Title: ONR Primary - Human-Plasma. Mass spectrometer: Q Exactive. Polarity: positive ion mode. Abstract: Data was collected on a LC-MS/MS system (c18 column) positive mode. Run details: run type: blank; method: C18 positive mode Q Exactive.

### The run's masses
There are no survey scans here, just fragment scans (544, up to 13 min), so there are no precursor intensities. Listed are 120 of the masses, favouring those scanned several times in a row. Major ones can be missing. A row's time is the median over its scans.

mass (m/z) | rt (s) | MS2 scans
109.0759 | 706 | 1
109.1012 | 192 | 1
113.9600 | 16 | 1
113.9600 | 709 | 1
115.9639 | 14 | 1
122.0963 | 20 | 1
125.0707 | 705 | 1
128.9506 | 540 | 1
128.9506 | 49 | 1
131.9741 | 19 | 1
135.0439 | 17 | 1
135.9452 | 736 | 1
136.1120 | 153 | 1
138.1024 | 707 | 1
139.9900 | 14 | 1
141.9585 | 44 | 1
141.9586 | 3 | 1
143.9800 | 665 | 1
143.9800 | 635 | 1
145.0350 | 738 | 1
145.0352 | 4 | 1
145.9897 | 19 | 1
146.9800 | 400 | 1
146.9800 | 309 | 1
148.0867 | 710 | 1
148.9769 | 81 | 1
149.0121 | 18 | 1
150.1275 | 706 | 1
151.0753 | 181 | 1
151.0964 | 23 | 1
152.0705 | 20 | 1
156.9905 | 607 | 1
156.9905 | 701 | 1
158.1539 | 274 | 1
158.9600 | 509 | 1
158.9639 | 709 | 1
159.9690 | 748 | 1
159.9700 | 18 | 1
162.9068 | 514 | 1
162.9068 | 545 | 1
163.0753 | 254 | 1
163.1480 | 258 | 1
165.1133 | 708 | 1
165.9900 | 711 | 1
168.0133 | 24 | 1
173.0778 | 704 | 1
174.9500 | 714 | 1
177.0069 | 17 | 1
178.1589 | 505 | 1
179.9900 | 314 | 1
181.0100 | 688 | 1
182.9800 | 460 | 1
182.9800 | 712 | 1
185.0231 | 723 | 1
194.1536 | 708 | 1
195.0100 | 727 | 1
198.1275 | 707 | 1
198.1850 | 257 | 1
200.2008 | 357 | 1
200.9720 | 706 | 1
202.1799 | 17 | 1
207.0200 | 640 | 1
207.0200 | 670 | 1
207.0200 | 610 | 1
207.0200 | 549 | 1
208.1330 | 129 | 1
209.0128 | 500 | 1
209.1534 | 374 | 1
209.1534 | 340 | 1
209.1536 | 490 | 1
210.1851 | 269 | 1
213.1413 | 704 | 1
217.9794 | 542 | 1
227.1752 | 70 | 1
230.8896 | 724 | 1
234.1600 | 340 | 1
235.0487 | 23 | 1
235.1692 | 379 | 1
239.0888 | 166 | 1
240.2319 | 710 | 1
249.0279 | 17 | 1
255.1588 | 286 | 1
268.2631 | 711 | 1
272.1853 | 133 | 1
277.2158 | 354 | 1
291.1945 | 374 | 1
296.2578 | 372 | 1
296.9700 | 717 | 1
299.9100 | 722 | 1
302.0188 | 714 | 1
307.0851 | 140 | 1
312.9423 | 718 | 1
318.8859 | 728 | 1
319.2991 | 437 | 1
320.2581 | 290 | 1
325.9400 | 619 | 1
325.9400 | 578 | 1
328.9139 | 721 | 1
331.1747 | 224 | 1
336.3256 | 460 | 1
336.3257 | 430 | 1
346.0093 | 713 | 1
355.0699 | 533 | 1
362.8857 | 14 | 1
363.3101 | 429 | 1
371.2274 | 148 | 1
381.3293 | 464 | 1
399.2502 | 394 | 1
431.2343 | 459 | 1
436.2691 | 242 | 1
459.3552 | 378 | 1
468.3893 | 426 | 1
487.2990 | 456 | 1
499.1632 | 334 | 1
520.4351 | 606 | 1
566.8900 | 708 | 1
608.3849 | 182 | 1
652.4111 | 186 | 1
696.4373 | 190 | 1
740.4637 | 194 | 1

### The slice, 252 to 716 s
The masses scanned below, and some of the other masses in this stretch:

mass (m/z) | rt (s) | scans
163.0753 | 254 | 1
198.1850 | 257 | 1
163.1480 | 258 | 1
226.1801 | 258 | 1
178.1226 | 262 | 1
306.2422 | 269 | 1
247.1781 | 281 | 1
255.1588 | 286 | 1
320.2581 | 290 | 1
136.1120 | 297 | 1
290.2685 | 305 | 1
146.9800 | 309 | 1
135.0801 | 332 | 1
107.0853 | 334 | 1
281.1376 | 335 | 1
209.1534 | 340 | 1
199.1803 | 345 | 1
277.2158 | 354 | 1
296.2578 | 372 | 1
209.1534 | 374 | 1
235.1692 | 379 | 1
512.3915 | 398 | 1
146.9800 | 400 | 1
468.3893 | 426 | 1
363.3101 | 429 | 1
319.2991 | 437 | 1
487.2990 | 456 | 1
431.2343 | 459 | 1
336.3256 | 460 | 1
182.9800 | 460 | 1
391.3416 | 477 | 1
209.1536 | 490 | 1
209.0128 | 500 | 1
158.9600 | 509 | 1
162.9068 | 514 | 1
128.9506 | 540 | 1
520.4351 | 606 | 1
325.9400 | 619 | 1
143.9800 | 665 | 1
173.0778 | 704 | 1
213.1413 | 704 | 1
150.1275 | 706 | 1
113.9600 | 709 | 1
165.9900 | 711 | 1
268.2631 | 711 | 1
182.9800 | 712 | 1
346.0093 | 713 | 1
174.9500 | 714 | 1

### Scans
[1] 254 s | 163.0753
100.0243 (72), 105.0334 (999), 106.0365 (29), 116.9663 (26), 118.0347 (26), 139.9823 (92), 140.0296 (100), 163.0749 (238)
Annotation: Ion formula C10H11O2+; adduct and structure open. (p = 0.94).
Candidates, with the chance of each: 5% 3-hydroxypropyl benzoate, O=C(OCCCO)c1ccccc1 as [M+H-H2O]+; 5% Benzoylacetone, CC(=O)CC(=O)c1ccccc1 as [M+H]+; 4% Allyl benzoate, C=CCOC(=O)c1ccccc1 as [M+H]+; 86% other
Peak formulas, by exact mass: 105.0334: C7H5O+ (C3H6O lost); 163.0749: C10H11O2+ precursor

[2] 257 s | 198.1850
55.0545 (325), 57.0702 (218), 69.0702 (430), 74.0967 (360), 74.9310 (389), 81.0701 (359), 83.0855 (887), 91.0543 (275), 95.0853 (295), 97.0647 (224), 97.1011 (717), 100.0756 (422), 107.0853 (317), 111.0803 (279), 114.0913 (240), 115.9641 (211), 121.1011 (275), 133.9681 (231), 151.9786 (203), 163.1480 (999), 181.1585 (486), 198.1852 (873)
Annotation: Ion formula C12H24NO+; adduct and structure open. (p = 1.00).
Peak formulas, by exact mass: 55.0545: C4H7+; 57.0702: C4H9+; 69.0702: C5H9+; 74.0967: C4H12N+; 81.0701: C6H9+; 83.0855: C6H11+; 91.0543: C7H7+; 95.0853: C7H11+; 97.0647: C6H9O+; 97.1011: C7H13+; 100.0756: C5H10NO+ (C7H14 lost); 107.0853: C8H11+; 111.0803: C7H11O+ (C5H13N lost); 114.0913: C6H12NO+ (C6H12 lost); 121.1011: C9H13+; 163.1480: C12H19+ (H2O + NH3 lost); 181.1585: C12H21O+ (NH3 lost); 198.1852: C12H24NO+ precursor

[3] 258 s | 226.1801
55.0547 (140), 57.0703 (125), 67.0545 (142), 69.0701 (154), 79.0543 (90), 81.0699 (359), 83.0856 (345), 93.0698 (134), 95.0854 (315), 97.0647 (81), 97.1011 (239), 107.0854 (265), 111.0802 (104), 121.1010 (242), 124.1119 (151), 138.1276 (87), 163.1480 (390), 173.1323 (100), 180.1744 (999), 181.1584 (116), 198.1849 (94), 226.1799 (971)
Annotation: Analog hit: FA 13:1;O2 | [M+H-H2O]+ | delta -0.9840 | +HN -O. That gives C13H24NO2+. Reads as O replaced by NH (such as acid to amide). The formula is firmer than the structure.
Peak formulas, by exact mass: 55.0547: C4H7+; 57.0703: C4H9+; 67.0545: C5H7+; 69.0701: C5H9+; 79.0543: C6H7+; 81.0699: C6H9+; 83.0856: C6H11+; 93.0698: C7H9+; 95.0854: C7H11+; 97.0647: C6H9O+; 97.1011: C7H13+; 107.0854: C8H11+; 111.0802: C7H11O+; 121.1010: C9H13+; 124.1119: C8H14N+; 138.1276: C9H16N+ (C4H8O2 lost); 163.1480: C12H19+ (CH5NO2 lost); 180.1744: C12H22N+ (CH2O2 lost); 181.1584: C12H21O+ (CH3NO lost); 226.1799: C13H24NO2+ precursor

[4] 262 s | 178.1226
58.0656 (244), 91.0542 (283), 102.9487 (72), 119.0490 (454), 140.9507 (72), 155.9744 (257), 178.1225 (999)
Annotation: Ion formula C11H16NO+; adduct and structure open. (p = 1.00).
Candidates for C11H16NO [M]+, with the chance of each: 23% trimethyl(phenacyl)azanium, C[N+](C)(C)CC(=O)c1ccccc1; 18% (3-formylphenyl)methyl-trimethylazanium, C[N+](C)(C)Cc1cccc(C=O)c1; 17% (2-formylphenyl)methyl-trimethylazanium, C[N+](C)(C)Cc1ccccc1C=O; 4% (4-formylphenyl)methyl-trimethylazanium, C[N+](C)(C)Cc1ccc(C=O)cc1; 38% other
Peak formulas, by exact mass: 58.0656: C3H8N+; 91.0542: C7H7+ (C4H9NO lost); 119.0490: C8H7O+ (C3H9N lost); 178.1225: C11H16NO+ precursor

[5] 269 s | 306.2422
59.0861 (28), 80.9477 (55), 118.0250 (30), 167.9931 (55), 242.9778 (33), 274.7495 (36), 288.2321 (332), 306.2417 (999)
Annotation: Ion formula C19H32NO2+; adduct and structure open. (p = 0.99).
Peak formulas, by exact mass: 59.0861: C4H11+; 288.2321: C19H30NO+ (H2O lost); 306.2417: C19H32NO2+ precursor

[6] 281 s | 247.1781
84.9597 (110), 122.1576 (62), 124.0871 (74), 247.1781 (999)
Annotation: Ion formula C13H24N2NaO+; adduct and structure open. This ion alone may not settle the call.

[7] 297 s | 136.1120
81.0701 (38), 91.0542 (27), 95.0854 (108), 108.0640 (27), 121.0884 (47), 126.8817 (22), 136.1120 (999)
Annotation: Ion formula C9H14N+; adduct and structure open. (p = 1.00).
Peak formulas, by exact mass: 81.0701: C6H9+ (C3H5N lost); 91.0542: C7H7+ (C2H7N lost); 95.0854: C7H11+ (C2H3N lost); 121.0884: C8H11N+•; 136.1120: C9H14N+ precursor

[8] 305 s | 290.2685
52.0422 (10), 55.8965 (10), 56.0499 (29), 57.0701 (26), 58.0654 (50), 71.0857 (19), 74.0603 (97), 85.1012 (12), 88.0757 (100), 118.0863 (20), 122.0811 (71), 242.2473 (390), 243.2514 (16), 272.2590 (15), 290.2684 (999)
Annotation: Likely formula C16H35NO3 ([M+H]+, ion C16H36NO3+). (p = 0.90).
Candidates for C16H35NO3 [M+H]+, with the chance of each: 49% N,N-bis(2-hydroxyethyl)dodecan-1-amine oxide, CCCCCCCCCCCC[N+]([O-])(CCO)CCO; 51% other
Peak formulas, by exact mass: 56.0499: C3H6N+; 57.0701: C4H9+; 58.0654: C3H8N+; 71.0857: C5H11+; 74.0603: C3H8NO+; 88.0757: C4H10NO+; 118.0863: C5H12NO2+; 122.0811: C4H12NO3+; 242.2473: C15H32NO+ (CH4O2 lost); 290.2684: C16H36NO3+ precursor

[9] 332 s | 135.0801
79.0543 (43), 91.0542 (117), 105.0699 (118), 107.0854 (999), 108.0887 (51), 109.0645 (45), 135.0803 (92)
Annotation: Ion formula C9H11O+; adduct and structure open. (p = 1.00).
Peak formulas, by exact mass: 79.0543: C6H7+ (C3H4O lost); 91.0542: C7H7+ (C2H4O lost); 105.0699: C8H9+ (CH2O lost); 107.0854: C8H11+ (CO lost); 109.0645: C7H9O+ (C2H2 lost); 135.0803: C9H11O+ precursor

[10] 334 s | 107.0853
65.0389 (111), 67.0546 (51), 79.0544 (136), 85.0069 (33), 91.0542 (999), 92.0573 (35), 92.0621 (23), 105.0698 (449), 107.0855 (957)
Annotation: Ion formula C8H11+; adduct and structure open. (p = 1.00).
Peak formulas, by exact mass: 65.0389: C5H5+ (C3H6 lost); 67.0546: C5H7+ (C3H4 lost); 79.0544: C6H7+ (C2H4 lost); 91.0542: C7H7+ (CH4 lost); 107.0855: C8H11+ precursor

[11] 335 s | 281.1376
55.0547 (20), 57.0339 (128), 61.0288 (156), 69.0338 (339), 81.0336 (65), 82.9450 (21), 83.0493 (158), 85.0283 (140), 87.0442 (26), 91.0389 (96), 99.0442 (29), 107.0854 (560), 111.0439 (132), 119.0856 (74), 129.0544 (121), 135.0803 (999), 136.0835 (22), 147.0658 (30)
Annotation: Ion formula C15H21O5+; adduct and structure open. (p = 1.00).
Candidates for C15H22O6 [M+H-H2O]+, with the chance of each: 27% Cc1ccc(C2OC(CO)C(O)C(C(O)CO)O2)cc1C; 9% Cc1ccc(C2OCC(O)C(C(O)C(O)CO)O2)cc1C; 7% Cc1ccc(C2OCC(O)C(C(O)C(O)CO)O2)c(C)c1; 57% other
Peak formulas, by exact mass: 57.0339: C3H5O+; 61.0288: C2H5O2+; 69.0338: C4H5O+; 81.0336: C5H5O+; 83.0493: C5H7O+; 85.0283: C4H5O2+; 91.0389: C3H7O3+; 107.0854: C8H11+; 111.0439: C6H7O2+; 119.0856: C9H11+; 129.0544: C6H9O3+; 135.0803: C9H11O+

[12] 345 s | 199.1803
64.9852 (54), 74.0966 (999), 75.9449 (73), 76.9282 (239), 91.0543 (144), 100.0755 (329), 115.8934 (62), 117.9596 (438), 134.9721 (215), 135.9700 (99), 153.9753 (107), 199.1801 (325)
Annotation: Likely formula C11H22N2O ([M+H]+, ion C11H23N2O+). (p = 0.91).
Candidates for C11H22N2O [M+H]+, with the chance of each: 38% 3-cyclohexyl-1,1-diethylurea, CCN(CC)C(=O)NC1CCCCC1; 62% other
Peak formulas, by exact mass: 74.0966: C4H12N+; 91.0543: C7H7+; 100.0755: C5H10NO+ (C6H13N lost); 199.1801: C11H23N2O+ precursor

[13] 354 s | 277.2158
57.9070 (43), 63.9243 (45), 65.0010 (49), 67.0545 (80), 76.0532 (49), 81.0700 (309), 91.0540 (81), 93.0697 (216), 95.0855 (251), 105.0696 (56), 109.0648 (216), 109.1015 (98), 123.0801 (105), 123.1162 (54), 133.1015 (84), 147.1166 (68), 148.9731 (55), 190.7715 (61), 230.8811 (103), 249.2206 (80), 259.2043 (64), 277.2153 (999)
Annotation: Ion formula C18H29O2+; adduct and structure open. (p = 1.00).
Peak formulas, by exact mass: 67.0545: C5H7+; 81.0700: C6H9+; 91.0540: C7H7+; 93.0697: C7H9+; 95.0855: C7H11+; 105.0696: C8H9+; 109.0648: C7H9O+; 109.1015: C8H13+; 123.0801: C8H11O+; 123.1162: C9H15+; 133.1015: C10H13+; 147.1166: C11H15+; 249.2206: C17H29O+ (CO lost); 277.2153: C18H29O2+ precursor

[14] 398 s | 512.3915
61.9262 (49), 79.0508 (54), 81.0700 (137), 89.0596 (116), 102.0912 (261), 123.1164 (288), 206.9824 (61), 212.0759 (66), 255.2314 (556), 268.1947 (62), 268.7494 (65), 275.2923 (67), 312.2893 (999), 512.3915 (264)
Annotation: Likely formula C29H53NO6 ([M+H]+, ion C29H54NO6+). (p = 0.75).
Candidates for C29H53NO6 [M+H]+, with the chance of each: 17% CCCCCCCCCCCCCC(=O)OCCN1C(C)(C)CC(OC(=O)CCC(=O)O)CC1(C)C (in silico); 83% other
Peak formulas, by exact mass: 81.0700: C6H9+; 102.0912: C5H12NO+; 123.1164: C9H15+; 255.2314: C16H31O2+; 312.2893: C19H38NO2+; 512.3915: C29H54NO6+ precursor

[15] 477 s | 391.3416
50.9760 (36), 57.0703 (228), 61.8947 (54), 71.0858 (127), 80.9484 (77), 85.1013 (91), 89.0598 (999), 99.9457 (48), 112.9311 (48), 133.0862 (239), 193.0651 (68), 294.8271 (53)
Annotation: [M+H]+ of C22H46O5; a weak lead is 2-[2-[2-(2-tetradecoxyethoxy)ethoxy]ethoxy]ethanol, CCCCCCCCCCCCCCOCCOCCOCCOCCO or something close to it. (p = 0.62).
Peak formulas, by exact mass: 57.0703: C4H9+; 71.0858: C5H11+; 85.1013: C6H13+

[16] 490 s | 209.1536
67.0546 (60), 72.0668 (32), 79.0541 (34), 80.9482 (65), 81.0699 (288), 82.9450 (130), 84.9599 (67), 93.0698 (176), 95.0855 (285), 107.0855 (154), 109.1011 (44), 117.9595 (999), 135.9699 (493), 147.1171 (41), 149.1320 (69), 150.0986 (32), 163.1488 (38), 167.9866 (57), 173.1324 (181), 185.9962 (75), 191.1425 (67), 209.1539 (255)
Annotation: Ion formula C13H21O2+; adduct and structure open. Some main peaks are unassigned, so the spectrum may be mixed.

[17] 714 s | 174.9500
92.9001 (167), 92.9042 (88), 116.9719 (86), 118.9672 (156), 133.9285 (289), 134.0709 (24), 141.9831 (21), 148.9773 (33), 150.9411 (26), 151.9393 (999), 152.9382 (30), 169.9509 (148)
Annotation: Likely inorganic or metal-containing ion. (p = 0.80)

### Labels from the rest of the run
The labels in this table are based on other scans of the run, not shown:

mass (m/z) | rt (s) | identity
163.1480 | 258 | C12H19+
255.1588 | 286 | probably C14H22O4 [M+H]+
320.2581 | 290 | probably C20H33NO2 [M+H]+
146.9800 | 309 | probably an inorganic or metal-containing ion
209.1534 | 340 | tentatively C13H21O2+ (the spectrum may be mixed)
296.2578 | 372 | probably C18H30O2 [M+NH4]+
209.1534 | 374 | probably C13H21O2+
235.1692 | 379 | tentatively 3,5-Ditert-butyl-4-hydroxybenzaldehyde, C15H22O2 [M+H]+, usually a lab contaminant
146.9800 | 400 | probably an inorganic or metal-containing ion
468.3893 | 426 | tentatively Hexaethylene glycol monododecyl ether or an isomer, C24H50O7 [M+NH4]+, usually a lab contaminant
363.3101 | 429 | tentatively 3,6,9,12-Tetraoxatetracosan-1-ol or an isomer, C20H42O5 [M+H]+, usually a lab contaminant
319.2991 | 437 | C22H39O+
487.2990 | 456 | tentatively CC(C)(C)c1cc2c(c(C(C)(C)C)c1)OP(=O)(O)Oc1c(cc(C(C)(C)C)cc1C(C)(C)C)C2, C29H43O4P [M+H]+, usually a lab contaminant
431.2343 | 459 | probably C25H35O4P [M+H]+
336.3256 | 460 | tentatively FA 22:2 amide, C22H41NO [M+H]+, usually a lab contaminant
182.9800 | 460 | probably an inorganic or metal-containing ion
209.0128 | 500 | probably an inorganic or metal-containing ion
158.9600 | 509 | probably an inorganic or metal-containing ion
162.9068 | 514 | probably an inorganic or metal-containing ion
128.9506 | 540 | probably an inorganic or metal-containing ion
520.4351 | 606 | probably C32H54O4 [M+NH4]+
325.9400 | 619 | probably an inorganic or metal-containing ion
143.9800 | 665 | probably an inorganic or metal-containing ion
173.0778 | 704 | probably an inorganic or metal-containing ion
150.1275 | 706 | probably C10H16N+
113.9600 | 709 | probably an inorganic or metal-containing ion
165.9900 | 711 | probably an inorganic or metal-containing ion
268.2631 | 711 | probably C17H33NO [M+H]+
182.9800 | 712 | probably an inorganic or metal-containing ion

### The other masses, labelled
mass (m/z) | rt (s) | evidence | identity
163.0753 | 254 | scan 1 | C10H11O2+
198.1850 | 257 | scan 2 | C12H24NO+
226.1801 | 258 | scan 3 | C13H24NO2+
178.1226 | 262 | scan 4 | C11H16NO+
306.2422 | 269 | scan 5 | C19H32NO2+
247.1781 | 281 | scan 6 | probably C13H24N2NaO+
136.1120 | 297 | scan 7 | C9H14N+
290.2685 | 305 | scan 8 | probably C16H35NO3 [M+H]+
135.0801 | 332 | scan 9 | C9H11O+
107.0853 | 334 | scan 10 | C8H11+
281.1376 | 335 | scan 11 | C15H21O5+
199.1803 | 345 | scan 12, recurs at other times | probably C11H22N2O [M+H]+ (perhaps background, or a peak's tail)
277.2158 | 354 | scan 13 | C18H29O2+
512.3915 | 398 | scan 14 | probably C29H53NO6 [M+H]+
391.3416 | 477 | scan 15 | tentatively 2-[2-[2-(2-tetradecoxyethoxy)ethoxy]ethoxy]ethanol or an isomer, C22H46O5 [M+H]+, usually a lab contaminant
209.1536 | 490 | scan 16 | probably C13H21O2+ (the spectrum may be mixed)
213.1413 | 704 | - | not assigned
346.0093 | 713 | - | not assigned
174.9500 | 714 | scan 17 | probably an inorganic or metal-containing ion